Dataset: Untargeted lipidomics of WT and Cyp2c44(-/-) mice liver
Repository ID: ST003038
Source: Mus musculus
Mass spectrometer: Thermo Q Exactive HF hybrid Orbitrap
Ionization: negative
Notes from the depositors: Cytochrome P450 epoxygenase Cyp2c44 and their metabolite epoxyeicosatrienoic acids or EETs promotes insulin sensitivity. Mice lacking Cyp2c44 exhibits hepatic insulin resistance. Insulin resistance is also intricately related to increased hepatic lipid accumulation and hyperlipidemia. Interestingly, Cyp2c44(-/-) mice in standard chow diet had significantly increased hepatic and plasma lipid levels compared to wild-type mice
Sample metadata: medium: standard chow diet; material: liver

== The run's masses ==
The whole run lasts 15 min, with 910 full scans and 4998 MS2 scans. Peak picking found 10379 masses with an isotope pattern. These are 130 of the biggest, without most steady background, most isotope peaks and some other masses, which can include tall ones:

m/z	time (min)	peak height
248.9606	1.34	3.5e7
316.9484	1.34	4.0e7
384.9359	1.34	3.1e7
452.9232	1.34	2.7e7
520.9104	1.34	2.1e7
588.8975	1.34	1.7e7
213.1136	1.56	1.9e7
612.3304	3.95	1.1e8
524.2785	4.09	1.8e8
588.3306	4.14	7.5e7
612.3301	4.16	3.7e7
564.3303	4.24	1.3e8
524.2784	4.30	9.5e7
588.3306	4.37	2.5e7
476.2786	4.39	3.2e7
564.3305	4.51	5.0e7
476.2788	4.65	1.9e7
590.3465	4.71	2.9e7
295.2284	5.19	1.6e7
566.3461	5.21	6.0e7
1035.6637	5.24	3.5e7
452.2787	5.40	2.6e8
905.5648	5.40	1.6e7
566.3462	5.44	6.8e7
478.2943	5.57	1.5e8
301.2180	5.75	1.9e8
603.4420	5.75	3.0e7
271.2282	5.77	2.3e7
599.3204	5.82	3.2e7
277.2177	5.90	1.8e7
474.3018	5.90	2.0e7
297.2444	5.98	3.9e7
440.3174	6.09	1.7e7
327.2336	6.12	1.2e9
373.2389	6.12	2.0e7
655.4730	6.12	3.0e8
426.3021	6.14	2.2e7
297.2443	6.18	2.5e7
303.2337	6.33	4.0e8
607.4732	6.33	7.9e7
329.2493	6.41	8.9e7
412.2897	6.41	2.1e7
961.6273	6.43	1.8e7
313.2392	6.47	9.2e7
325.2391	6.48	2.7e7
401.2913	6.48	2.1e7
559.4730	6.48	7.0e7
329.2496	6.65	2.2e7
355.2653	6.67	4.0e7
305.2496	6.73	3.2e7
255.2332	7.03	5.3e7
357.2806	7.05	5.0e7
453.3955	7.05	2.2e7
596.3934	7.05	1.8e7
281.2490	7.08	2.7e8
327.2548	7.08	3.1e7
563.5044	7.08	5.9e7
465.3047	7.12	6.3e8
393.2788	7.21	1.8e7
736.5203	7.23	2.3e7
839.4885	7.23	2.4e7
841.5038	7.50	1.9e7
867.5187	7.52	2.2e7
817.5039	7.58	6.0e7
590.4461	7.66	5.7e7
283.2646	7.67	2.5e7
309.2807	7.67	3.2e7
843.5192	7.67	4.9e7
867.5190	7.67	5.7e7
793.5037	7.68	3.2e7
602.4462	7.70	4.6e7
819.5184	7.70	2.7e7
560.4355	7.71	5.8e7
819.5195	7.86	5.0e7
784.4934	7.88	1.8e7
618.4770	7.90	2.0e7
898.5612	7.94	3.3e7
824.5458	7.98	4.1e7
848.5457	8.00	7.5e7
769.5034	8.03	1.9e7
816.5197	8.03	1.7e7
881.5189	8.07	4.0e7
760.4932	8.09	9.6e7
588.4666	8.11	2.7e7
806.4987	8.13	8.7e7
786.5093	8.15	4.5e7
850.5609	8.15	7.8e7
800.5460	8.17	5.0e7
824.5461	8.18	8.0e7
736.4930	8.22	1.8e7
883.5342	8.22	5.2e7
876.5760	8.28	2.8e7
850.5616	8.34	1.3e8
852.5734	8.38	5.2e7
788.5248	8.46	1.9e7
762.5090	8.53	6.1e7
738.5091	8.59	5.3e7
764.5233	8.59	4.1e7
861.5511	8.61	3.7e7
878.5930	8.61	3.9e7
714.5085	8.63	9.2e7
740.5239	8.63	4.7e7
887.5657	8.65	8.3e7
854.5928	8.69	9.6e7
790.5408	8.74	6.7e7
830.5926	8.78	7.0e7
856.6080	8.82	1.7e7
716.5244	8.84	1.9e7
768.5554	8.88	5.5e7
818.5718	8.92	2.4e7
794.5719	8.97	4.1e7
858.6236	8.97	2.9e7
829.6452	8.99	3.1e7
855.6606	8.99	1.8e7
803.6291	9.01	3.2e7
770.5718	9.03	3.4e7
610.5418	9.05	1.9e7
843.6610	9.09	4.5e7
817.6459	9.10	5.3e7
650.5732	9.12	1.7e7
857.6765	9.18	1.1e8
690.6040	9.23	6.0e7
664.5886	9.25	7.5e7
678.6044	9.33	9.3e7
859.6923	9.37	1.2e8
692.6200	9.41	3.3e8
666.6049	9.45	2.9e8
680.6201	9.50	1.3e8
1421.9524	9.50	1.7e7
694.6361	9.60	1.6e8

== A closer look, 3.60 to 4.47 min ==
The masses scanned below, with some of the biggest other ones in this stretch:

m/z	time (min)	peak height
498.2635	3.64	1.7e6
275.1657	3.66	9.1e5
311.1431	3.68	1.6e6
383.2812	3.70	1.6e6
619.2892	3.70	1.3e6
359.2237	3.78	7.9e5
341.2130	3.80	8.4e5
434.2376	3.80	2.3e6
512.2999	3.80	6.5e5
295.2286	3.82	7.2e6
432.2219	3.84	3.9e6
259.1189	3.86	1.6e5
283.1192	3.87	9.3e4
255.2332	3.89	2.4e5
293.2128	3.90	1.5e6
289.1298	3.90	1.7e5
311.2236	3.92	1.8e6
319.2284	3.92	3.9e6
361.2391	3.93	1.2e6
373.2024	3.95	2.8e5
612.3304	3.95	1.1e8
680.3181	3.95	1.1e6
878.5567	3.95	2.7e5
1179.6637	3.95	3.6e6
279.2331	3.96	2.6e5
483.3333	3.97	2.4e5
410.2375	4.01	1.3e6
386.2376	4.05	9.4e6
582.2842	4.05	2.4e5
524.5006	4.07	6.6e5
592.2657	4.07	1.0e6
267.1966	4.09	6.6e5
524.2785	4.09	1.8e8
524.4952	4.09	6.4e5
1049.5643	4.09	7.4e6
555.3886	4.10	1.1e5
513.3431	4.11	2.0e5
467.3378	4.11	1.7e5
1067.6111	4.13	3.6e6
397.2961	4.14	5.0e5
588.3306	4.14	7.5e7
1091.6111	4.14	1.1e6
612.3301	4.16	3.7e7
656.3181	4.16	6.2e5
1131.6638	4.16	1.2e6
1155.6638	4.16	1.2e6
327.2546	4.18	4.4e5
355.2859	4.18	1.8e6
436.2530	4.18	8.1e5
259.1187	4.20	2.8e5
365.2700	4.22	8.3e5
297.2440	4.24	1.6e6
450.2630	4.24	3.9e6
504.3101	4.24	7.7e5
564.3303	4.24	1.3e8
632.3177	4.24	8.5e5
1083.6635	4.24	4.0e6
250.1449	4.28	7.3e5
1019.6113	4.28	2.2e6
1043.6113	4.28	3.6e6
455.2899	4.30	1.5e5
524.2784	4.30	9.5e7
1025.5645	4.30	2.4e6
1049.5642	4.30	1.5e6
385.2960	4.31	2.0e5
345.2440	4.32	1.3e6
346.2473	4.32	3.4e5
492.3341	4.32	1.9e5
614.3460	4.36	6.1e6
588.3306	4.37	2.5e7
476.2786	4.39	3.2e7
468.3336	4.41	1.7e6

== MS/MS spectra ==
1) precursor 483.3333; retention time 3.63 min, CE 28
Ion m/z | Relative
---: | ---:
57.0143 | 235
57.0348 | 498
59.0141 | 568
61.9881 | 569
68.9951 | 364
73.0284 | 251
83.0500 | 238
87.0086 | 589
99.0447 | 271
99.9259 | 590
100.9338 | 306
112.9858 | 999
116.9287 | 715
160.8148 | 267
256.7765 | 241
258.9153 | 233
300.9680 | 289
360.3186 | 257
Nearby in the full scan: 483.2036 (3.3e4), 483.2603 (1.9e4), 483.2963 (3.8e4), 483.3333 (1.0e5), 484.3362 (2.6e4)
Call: By mass alone: 87.0086 C3H3O3-, 83.0500 C5H7O-, 59.0141 C2H3O2-, 57.0348 C3H5O-. No formula scored well. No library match. The spectrum may be mixed.

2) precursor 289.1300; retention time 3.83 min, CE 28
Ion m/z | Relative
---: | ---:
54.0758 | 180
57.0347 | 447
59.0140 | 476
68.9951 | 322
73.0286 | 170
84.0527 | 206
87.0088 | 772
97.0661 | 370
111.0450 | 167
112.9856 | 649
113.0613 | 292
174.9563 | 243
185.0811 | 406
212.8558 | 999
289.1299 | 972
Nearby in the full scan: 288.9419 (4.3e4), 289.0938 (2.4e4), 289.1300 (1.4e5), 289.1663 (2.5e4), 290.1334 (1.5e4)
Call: Tentative composition C13H21O7-. A better scan would help confirm this.

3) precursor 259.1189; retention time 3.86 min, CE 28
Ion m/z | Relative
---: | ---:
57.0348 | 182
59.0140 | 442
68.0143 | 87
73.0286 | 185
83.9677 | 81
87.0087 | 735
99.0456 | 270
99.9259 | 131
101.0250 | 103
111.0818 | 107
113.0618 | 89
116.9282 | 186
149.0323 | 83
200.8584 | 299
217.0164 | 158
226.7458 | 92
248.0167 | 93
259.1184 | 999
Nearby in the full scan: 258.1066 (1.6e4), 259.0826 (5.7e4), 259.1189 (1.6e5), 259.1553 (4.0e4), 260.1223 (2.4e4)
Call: Composition C12H19O6-; not identified further. A better scan would help confirm this. (p = 0.98).
Fragment ions:
259.1184 C12H19O6- precursor
113.0618 C6H9O2- loss of C6H10O4
111.0818 C7H11O- loss of C5H8O5
101.0250 C4H5O3- loss of C8H14O3
99.0456 C5H7O2- loss of C7H12O4
87.0087 C3H3O3- loss of C9H16O3
59.0140 C2H3O2-
57.0348 C3H5O-

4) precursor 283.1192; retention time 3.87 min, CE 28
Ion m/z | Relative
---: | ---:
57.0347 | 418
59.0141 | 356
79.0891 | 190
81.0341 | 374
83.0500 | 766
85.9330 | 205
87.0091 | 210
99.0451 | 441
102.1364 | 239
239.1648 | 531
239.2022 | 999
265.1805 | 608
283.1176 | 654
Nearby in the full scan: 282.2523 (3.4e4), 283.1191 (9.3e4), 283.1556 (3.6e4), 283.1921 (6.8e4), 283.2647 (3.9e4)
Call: Tentative composition C14H19O6-. This spectrum alone may not be enough to confirm it. The spectrum may be mixed.

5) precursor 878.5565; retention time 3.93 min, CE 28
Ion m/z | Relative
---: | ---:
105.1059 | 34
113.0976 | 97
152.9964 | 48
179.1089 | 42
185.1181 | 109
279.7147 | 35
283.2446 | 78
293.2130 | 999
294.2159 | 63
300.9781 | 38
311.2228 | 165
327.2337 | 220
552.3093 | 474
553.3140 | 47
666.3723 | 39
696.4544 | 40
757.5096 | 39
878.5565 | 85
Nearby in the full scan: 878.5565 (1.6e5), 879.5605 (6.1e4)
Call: Tentative composition C48H81NO11P-. (p = 0.51).
Fragment ions:
878.5565 C48H81NO11P- precursor
552.3093 C29H47NO7P-
327.2337 C22H31O2-
311.2228 C18H31O4-
293.2130 C18H29O3-
283.2446 C21H31-
185.1181 C10H17O3-
179.1089 C11H15O2-
152.9964 C3H6O5P-
113.0976 C7H13O-

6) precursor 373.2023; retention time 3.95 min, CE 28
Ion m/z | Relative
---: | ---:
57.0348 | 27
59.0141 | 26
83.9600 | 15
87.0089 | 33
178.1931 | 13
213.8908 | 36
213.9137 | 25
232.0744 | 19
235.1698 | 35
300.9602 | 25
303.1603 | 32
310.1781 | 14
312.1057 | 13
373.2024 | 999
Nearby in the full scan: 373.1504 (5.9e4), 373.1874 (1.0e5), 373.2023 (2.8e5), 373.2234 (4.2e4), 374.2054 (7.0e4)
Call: Tentative composition C22H29O5-. (p = 0.81).
Fragment ions:
373.2024 C22H29O5- precursor
310.1781 C17H26O5-•
303.1603 C18H23O4- loss of C4H6O
235.1698 C15H23O2- loss of C7H6O3
232.0744 C13H12O4-•
87.0089 C3H3O3-
59.0141 C2H3O2-
57.0348 C3H5O-

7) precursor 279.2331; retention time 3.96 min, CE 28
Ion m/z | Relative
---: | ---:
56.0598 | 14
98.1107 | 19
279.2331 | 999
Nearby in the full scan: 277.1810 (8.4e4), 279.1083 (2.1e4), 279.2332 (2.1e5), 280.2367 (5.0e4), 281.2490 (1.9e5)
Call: Tentative composition C18H31O2-. A better scan would help confirm this. (p = 0.70)

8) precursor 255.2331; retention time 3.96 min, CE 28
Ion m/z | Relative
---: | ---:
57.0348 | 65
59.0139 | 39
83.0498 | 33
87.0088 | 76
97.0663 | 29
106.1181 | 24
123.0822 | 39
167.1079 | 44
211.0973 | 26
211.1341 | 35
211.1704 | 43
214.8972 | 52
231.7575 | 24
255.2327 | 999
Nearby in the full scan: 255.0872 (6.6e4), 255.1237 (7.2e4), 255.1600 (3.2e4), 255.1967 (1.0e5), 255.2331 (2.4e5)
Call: C16H31O2-; most likely C16H32O2 as [M-H]-. No structure assigned. The spectrum may be mixed.

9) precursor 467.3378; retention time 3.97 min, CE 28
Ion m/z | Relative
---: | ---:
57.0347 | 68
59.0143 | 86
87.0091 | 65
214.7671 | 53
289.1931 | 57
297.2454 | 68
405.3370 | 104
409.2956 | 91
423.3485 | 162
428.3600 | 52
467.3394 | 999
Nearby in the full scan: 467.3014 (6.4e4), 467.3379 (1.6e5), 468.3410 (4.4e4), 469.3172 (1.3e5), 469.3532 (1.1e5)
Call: Tentative composition C27H47O6-. A better scan would help confirm this. (p = 0.75).
Fragment ions:
467.3394 C27H47O6- precursor
423.3485 C26H47O4- loss of CO2
409.2956 C24H41O5- loss of C3H6O
405.3370 C26H45O3- loss of CH2O3
87.0091 C3H3O3-
59.0143 C2H3O2-
57.0347 C3H5O-

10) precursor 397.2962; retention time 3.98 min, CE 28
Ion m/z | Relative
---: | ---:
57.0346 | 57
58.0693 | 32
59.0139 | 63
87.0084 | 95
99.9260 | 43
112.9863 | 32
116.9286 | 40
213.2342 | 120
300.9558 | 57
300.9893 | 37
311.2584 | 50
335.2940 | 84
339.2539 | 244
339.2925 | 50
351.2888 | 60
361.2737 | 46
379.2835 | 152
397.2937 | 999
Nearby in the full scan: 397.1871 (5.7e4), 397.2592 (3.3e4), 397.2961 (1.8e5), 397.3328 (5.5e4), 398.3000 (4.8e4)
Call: By mass alone: 87.0084 C3H3O3-, 59.0139 C2H3O2-, 57.0346 C3H5O-. No formula scored well. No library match.

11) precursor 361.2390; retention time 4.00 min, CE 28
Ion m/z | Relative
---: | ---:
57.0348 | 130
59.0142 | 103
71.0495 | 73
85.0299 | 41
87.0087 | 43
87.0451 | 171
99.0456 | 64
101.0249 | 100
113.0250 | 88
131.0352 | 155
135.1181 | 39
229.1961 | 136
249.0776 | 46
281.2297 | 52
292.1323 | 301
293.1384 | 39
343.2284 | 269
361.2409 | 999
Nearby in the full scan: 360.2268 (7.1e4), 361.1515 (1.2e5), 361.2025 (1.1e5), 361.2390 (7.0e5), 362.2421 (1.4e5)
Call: Composition C22H33O4-; not identified further. (p = 1.00).
Fragment ions:
361.2409 C22H33O4- precursor
343.2284 C22H31O3- loss of H2O
229.1961 C17H25- loss of C5H8O4
135.1181 C10H15-
131.0352 C5H7O4-
113.0250 C5H5O3-
101.0249 C4H5O3-
99.0456 C5H7O2-
87.0451 C4H7O2-
87.0087 C3H3O3-
85.0299 C4H5O2-
71.0495 C4H7O-
59.0142 C2H3O2-
57.0348 C3H5O-

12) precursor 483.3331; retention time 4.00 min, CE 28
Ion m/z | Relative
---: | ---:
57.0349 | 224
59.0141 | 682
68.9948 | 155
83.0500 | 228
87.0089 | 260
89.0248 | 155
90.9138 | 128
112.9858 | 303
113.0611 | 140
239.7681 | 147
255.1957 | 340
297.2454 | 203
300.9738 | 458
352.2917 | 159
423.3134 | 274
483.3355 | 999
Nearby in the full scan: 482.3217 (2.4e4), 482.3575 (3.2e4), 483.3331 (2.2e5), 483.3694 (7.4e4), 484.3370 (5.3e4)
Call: Tentative composition C27H47O7-. A better scan would help confirm this. (p = 0.83).
Fragment ions:
483.3355 C27H47O7- precursor
423.3134 C25H43O5- loss of C2H4O2
113.0611 C6H9O2-
89.0248 C3H5O3-
87.0089 C3H3O3-
83.0500 C5H7O-
59.0141 C2H3O2-
57.0349 C3H5O-

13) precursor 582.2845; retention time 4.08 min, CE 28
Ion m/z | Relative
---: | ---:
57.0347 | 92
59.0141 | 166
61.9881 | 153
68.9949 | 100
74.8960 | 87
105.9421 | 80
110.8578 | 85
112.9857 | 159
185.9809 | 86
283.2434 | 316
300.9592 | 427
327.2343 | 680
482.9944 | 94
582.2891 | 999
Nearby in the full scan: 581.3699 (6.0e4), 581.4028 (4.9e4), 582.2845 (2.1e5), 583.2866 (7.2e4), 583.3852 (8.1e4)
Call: By mass alone: 59.0141 C2H3O2-, 57.0347 C3H5O-. No formula scored well. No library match.

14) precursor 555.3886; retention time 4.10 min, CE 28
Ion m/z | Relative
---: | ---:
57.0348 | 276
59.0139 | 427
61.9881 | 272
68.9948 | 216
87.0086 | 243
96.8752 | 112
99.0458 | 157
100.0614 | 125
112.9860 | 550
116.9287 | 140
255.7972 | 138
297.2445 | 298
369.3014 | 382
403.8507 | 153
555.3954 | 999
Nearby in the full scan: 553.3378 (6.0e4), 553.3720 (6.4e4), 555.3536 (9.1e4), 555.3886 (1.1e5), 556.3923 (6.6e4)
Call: By mass alone: 99.0458 C5H7O2-, 87.0086 C3H3O3-, 59.0139 C2H3O2-, 57.0348 C3H5O-. No formula scored well. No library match.

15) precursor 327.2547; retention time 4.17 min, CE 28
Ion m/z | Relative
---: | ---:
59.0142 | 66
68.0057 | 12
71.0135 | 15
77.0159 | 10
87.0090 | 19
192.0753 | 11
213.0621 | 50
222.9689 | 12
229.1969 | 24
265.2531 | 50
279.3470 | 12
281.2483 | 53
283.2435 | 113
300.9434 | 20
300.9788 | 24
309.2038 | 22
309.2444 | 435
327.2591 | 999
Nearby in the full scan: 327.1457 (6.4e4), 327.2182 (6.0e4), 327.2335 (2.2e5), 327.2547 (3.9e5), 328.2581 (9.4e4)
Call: Neutral losses: H2O to 309.2444, CH2O2 to 281.2483. Tentative formulas, best first: C19H35O4- 0.95. Assuming C19H35O4-: assigned product ions: 309.2444 C19H33O3-, 281.2483 C18H33O2-, 265.2531 C18H33O-, 229.1969 C17H25-, 87.0090 C3H3O3-, 59.0142 C2H3O2-. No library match.

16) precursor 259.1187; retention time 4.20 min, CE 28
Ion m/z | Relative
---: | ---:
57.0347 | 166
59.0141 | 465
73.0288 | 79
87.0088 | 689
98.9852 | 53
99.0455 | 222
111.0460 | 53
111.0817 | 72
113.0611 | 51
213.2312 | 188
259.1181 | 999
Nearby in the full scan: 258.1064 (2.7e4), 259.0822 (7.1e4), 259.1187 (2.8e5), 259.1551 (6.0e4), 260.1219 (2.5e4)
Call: Composition C12H19O6-; not identified further. (p = 1.00).
Fragment ions:
259.1181 C12H19O6- precursor
113.0611 C6H9O2- loss of C6H10O4
111.0817 C7H11O- loss of C5H8O5
111.0460 C6H7O2- loss of C6H12O4
99.0455 C5H7O2- loss of C7H12O4
87.0088 C3H3O3- loss of C9H16O3
73.0288 C3H5O2- loss of C9H14O4
59.0141 C2H3O2-
57.0347 C3H5O-

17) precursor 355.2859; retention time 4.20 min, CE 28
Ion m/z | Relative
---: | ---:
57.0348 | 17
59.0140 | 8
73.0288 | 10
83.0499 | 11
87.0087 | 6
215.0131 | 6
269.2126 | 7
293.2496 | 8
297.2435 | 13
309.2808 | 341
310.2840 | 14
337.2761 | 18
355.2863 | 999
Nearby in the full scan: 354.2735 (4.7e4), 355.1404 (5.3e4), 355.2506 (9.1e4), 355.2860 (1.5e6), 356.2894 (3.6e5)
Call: Composition C21H39O4-; not identified further. (p = 1.00).
Fragment ions:
355.2863 C21H39O4- precursor
337.2761 C21H37O3- loss of H2O
309.2808 C20H37O2- loss of CH2O2
57.0348 C3H5O-

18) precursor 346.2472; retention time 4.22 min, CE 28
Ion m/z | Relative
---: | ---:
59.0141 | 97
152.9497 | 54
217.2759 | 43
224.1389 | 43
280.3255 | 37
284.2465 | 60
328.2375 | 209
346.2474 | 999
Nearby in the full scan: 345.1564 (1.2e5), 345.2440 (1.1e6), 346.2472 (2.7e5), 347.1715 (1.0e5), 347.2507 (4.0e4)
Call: Neutral losses: H2O to 328.2375. By mass alone: 59.0141 C2H3O2-. No formula scored well. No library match.

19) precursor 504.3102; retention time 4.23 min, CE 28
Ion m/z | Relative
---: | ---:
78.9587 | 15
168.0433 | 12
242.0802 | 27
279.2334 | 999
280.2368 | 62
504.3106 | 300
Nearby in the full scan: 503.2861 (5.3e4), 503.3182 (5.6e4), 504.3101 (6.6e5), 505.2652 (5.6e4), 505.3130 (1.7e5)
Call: Composition C25H47NO7P-; not identified further. (p = 1.00).
Fragment ions:
504.3106 C25H47NO7P- precursor
279.2334 C18H31O2-

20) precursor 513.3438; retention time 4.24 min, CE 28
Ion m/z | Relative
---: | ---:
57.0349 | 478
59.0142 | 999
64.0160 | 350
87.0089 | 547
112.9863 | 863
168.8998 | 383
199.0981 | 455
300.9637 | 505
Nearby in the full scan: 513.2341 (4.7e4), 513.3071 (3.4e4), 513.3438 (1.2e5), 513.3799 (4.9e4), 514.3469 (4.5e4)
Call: Tentative composition C28H49O8-. (p = 0.51) The spectrum may be mixed.
Fragment ions:
199.0981 C10H15O4-
87.0089 C3H3O3-
59.0142 C2H3O2-
57.0349 C3H5O-

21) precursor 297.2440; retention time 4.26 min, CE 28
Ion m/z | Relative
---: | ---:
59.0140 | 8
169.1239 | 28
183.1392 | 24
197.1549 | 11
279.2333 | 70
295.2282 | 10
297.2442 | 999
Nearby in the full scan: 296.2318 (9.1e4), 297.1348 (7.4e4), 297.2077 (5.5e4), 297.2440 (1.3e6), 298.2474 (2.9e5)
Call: Composition C18H33O3-; not identified further. (p = 1.00). Class: Fatty Acyls.
Fragment ions:
297.2442 C18H33O3- precursor
279.2333 C18H31O2- loss of H2O
197.1549 C12H21O2- loss of C6H12O
183.1392 C11H19O2- loss of C7H14O
169.1239 C10H17O2- loss of C8H16O
59.0140 C2H3O2-

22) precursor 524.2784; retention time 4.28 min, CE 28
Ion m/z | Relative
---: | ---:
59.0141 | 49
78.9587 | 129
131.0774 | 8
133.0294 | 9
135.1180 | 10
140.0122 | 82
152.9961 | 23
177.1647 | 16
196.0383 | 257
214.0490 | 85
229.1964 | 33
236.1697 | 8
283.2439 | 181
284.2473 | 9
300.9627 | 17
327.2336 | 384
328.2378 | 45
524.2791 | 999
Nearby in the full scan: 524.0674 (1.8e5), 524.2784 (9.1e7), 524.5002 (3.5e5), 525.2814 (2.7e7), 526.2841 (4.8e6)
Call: lysophosphatidylethanolamine; LPE 22:6; C27H44NO7P; [M-H]-.
Fragment ions:
524.2791 C27H43NO7P- precursor
327.2336 C22H31O2- loss of C5H12NO5P
283.2439 C21H31-
229.1964 C17H25-
214.0490 C5H13NO6P-
196.0383 C5H11NO5P-
177.1647 C13H21-
152.9961 C3H6O5P-
140.0122 C2H7NO4P-
78.9587 O3P-
59.0141 C2H3O2-

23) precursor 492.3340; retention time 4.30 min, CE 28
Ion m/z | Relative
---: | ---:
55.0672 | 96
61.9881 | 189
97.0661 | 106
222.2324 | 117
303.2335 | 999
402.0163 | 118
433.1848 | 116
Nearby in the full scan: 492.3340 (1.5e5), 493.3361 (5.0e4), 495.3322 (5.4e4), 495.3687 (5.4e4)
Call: Tentative composition C28H46NO6-. (p = 0.89).
Fragment ions:
303.2335 C20H31O2- loss of C8H15NO4
97.0661 C6H9O-

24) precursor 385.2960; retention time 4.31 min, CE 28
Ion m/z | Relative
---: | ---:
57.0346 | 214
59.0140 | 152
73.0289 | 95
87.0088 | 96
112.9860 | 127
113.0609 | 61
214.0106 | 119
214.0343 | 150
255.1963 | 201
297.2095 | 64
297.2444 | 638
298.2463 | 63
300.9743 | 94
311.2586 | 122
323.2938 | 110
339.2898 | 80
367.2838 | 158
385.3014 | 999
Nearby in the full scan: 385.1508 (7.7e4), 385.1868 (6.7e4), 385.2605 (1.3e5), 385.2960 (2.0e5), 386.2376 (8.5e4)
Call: Tentative formulas, best first: C22H41O5- 0.94. Assuming C22H41O5-: assigned product ions: 339.2898 C21H39O3-, 311.2586 C19H35O3-, 297.2444 C18H33O3-, 255.1963 C15H27O3-, 113.0609 C6H9O2-, 87.0088 C3H3O3-, 73.0289 C3H5O2-, 59.0140 C2H3O2-, 57.0346 C3H5O-. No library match. The spectrum may be mixed.

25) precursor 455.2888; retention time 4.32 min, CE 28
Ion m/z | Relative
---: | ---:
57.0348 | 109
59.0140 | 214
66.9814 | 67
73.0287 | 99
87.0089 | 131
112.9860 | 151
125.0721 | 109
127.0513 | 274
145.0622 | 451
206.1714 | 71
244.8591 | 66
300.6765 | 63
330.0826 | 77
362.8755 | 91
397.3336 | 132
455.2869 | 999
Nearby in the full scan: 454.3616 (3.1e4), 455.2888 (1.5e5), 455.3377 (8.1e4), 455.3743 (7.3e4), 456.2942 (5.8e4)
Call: By mass alone: 145.0622 C5H9N2O3-, 127.0513 C5H7N2O2-, 125.0721 C6H9N2O-, 87.0089 C3H3O3-, 59.0140 C2H3O2-, 57.0348 C3H5O-. No formula scored well. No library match. The spectrum may be mixed.

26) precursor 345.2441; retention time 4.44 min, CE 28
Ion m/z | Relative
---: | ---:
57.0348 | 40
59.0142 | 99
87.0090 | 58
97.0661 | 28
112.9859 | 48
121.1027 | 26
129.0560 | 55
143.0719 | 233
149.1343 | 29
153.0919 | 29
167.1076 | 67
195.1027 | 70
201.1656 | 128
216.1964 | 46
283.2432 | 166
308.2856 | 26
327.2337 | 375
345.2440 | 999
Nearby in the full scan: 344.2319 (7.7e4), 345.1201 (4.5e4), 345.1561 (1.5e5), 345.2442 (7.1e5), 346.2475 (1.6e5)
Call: Composition C22H33O3-; not identified further. (p = 1.00).
Fragment ions:
345.2440 C22H33O3- precursor
327.2337 C22H31O2- loss of H2O
283.2432 C21H31- loss of CH2O3
201.1656 C15H21- loss of C7H12O3
195.1027 C11H15O3- loss of C11H18
167.1076 C10H15O2- loss of C12H18O
153.0919 C9H13O2- loss of C13H20O
149.1343 C11H17- loss of C11H16O3
143.0719 C7H11O3-
129.0560 C6H9O3-
121.1027 C9H13-
97.0661 C6H9O-
87.0090 C3H3O3-
59.0142 C2H3O2-
57.0348 C3H5O-

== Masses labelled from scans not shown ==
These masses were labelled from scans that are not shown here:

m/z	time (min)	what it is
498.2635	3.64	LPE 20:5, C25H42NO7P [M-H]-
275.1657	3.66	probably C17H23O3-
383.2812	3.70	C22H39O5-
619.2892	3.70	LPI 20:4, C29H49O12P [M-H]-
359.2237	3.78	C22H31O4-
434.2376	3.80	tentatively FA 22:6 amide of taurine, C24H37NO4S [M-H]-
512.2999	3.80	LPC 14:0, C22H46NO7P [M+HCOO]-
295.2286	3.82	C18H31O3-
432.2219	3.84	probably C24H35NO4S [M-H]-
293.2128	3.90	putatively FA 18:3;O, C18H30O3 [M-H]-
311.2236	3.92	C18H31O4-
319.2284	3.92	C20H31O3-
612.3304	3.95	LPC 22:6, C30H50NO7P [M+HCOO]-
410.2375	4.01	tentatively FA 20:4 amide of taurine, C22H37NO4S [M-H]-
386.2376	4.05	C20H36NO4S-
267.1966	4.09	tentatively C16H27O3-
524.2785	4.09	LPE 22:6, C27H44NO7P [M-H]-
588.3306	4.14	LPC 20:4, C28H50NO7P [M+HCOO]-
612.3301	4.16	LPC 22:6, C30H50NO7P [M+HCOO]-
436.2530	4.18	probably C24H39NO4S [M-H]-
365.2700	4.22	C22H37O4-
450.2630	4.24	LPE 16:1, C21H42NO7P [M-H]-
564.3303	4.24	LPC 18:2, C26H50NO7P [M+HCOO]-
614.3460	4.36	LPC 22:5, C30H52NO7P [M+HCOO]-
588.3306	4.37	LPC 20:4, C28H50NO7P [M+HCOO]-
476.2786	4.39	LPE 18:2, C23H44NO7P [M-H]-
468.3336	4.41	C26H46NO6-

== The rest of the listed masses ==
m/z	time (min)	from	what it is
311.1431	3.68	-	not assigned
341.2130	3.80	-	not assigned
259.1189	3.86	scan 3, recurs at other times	probably C12H19O6- (perhaps background, or a peak's tail)
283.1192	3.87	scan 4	tentatively C14H19O6- (the spectrum may be mixed)
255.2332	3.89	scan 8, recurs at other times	probably C16H32O2 [M-H]- (the spectrum may be mixed) (perhaps background, or a peak's tail)
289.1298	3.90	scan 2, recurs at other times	tentatively C13H21O7- (perhaps background, or a peak's tail)
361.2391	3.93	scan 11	C22H33O4-
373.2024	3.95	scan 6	tentatively C22H29O5-
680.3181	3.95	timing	probably [M+HCOO+HCOONa]- of the molecule that gives 612.3304 (LPC 22:6)
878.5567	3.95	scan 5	tentatively C48H81NO11P-
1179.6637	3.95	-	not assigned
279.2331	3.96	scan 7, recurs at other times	tentatively C18H31O2- (perhaps background, or a peak's tail)
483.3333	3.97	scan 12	tentatively C27H47O7-
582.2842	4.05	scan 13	not assigned
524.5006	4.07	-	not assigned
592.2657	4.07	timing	probably [M-H+HCOONa]- of the molecule that gives 524.2785 (LPE 22:6)
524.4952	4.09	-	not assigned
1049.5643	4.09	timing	probably [2M-H]- of the molecule that gives 524.2785 (LPE 22:6)
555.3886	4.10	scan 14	not assigned
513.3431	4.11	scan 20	tentatively C28H49O8- (the spectrum may be mixed)
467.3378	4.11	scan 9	tentatively C27H47O6-
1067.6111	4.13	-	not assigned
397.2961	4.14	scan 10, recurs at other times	not assigned (perhaps background, or a peak's tail)
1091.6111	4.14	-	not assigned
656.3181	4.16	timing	probably [M+HCOO+HCOONa]- of the molecule that gives 588.3306 (LPC 20:4)
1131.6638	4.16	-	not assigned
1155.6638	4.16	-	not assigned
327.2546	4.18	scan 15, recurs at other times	not assigned (perhaps background, or a peak's tail)
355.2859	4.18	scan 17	C21H39O4-
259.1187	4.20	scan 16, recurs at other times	C12H19O6- (perhaps background, or a peak's tail)
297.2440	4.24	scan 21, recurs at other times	C18H33O3- (perhaps background, or a peak's tail)
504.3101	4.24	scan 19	C25H47NO7P-
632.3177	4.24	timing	probably [M+HCOO+HCOONa]- of the molecule that gives 564.3303 (LPC 18:2)
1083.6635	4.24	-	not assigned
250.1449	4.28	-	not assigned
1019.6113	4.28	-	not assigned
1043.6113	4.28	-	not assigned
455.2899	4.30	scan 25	not assigned
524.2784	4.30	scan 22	LPE 22:6, C27H44NO7P [M-H]-
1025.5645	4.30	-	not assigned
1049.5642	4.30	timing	probably [2M-H]- of the molecule that gives 524.2784 (LPE 22:6)
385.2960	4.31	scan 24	not assigned
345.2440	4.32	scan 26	C22H33O3-
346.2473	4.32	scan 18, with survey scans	probably an isotope peak of 345.2440
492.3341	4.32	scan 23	tentatively C28H46NO6-

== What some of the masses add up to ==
- At 3.95 min, 2 masses probably come from one molecule, LPC 22:6 (C30H50NO7P): 612.3304 [M+HCOO]- and 680.3181 [M+HCOO+HCOONa]-.
- At 4.09 min, 3 masses probably come from one molecule, LPE 22:6 (C27H44NO7P): 524.2785 [M-H]-, 592.2657 [M-H+HCOONa]- and 1049.5643 [2M-H]-.
- At 4.14 min, 2 masses probably come from one molecule, LPC 20:4 (C28H50NO7P): 588.3306 [M+HCOO]- and 656.3181 [M+HCOO+HCOONa]-.
- At 4.24 min, 2 masses probably come from one molecule, LPC 18:2 (C26H50NO7P): 564.3303 [M+HCOO]- and 632.3177 [M+HCOO+HCOONa]-.
- At 4.30 min, 2 masses probably come from one molecule, LPE 22:6 (C27H44NO7P): 524.2784 [M-H]- and 1049.5642 [2M-H]-.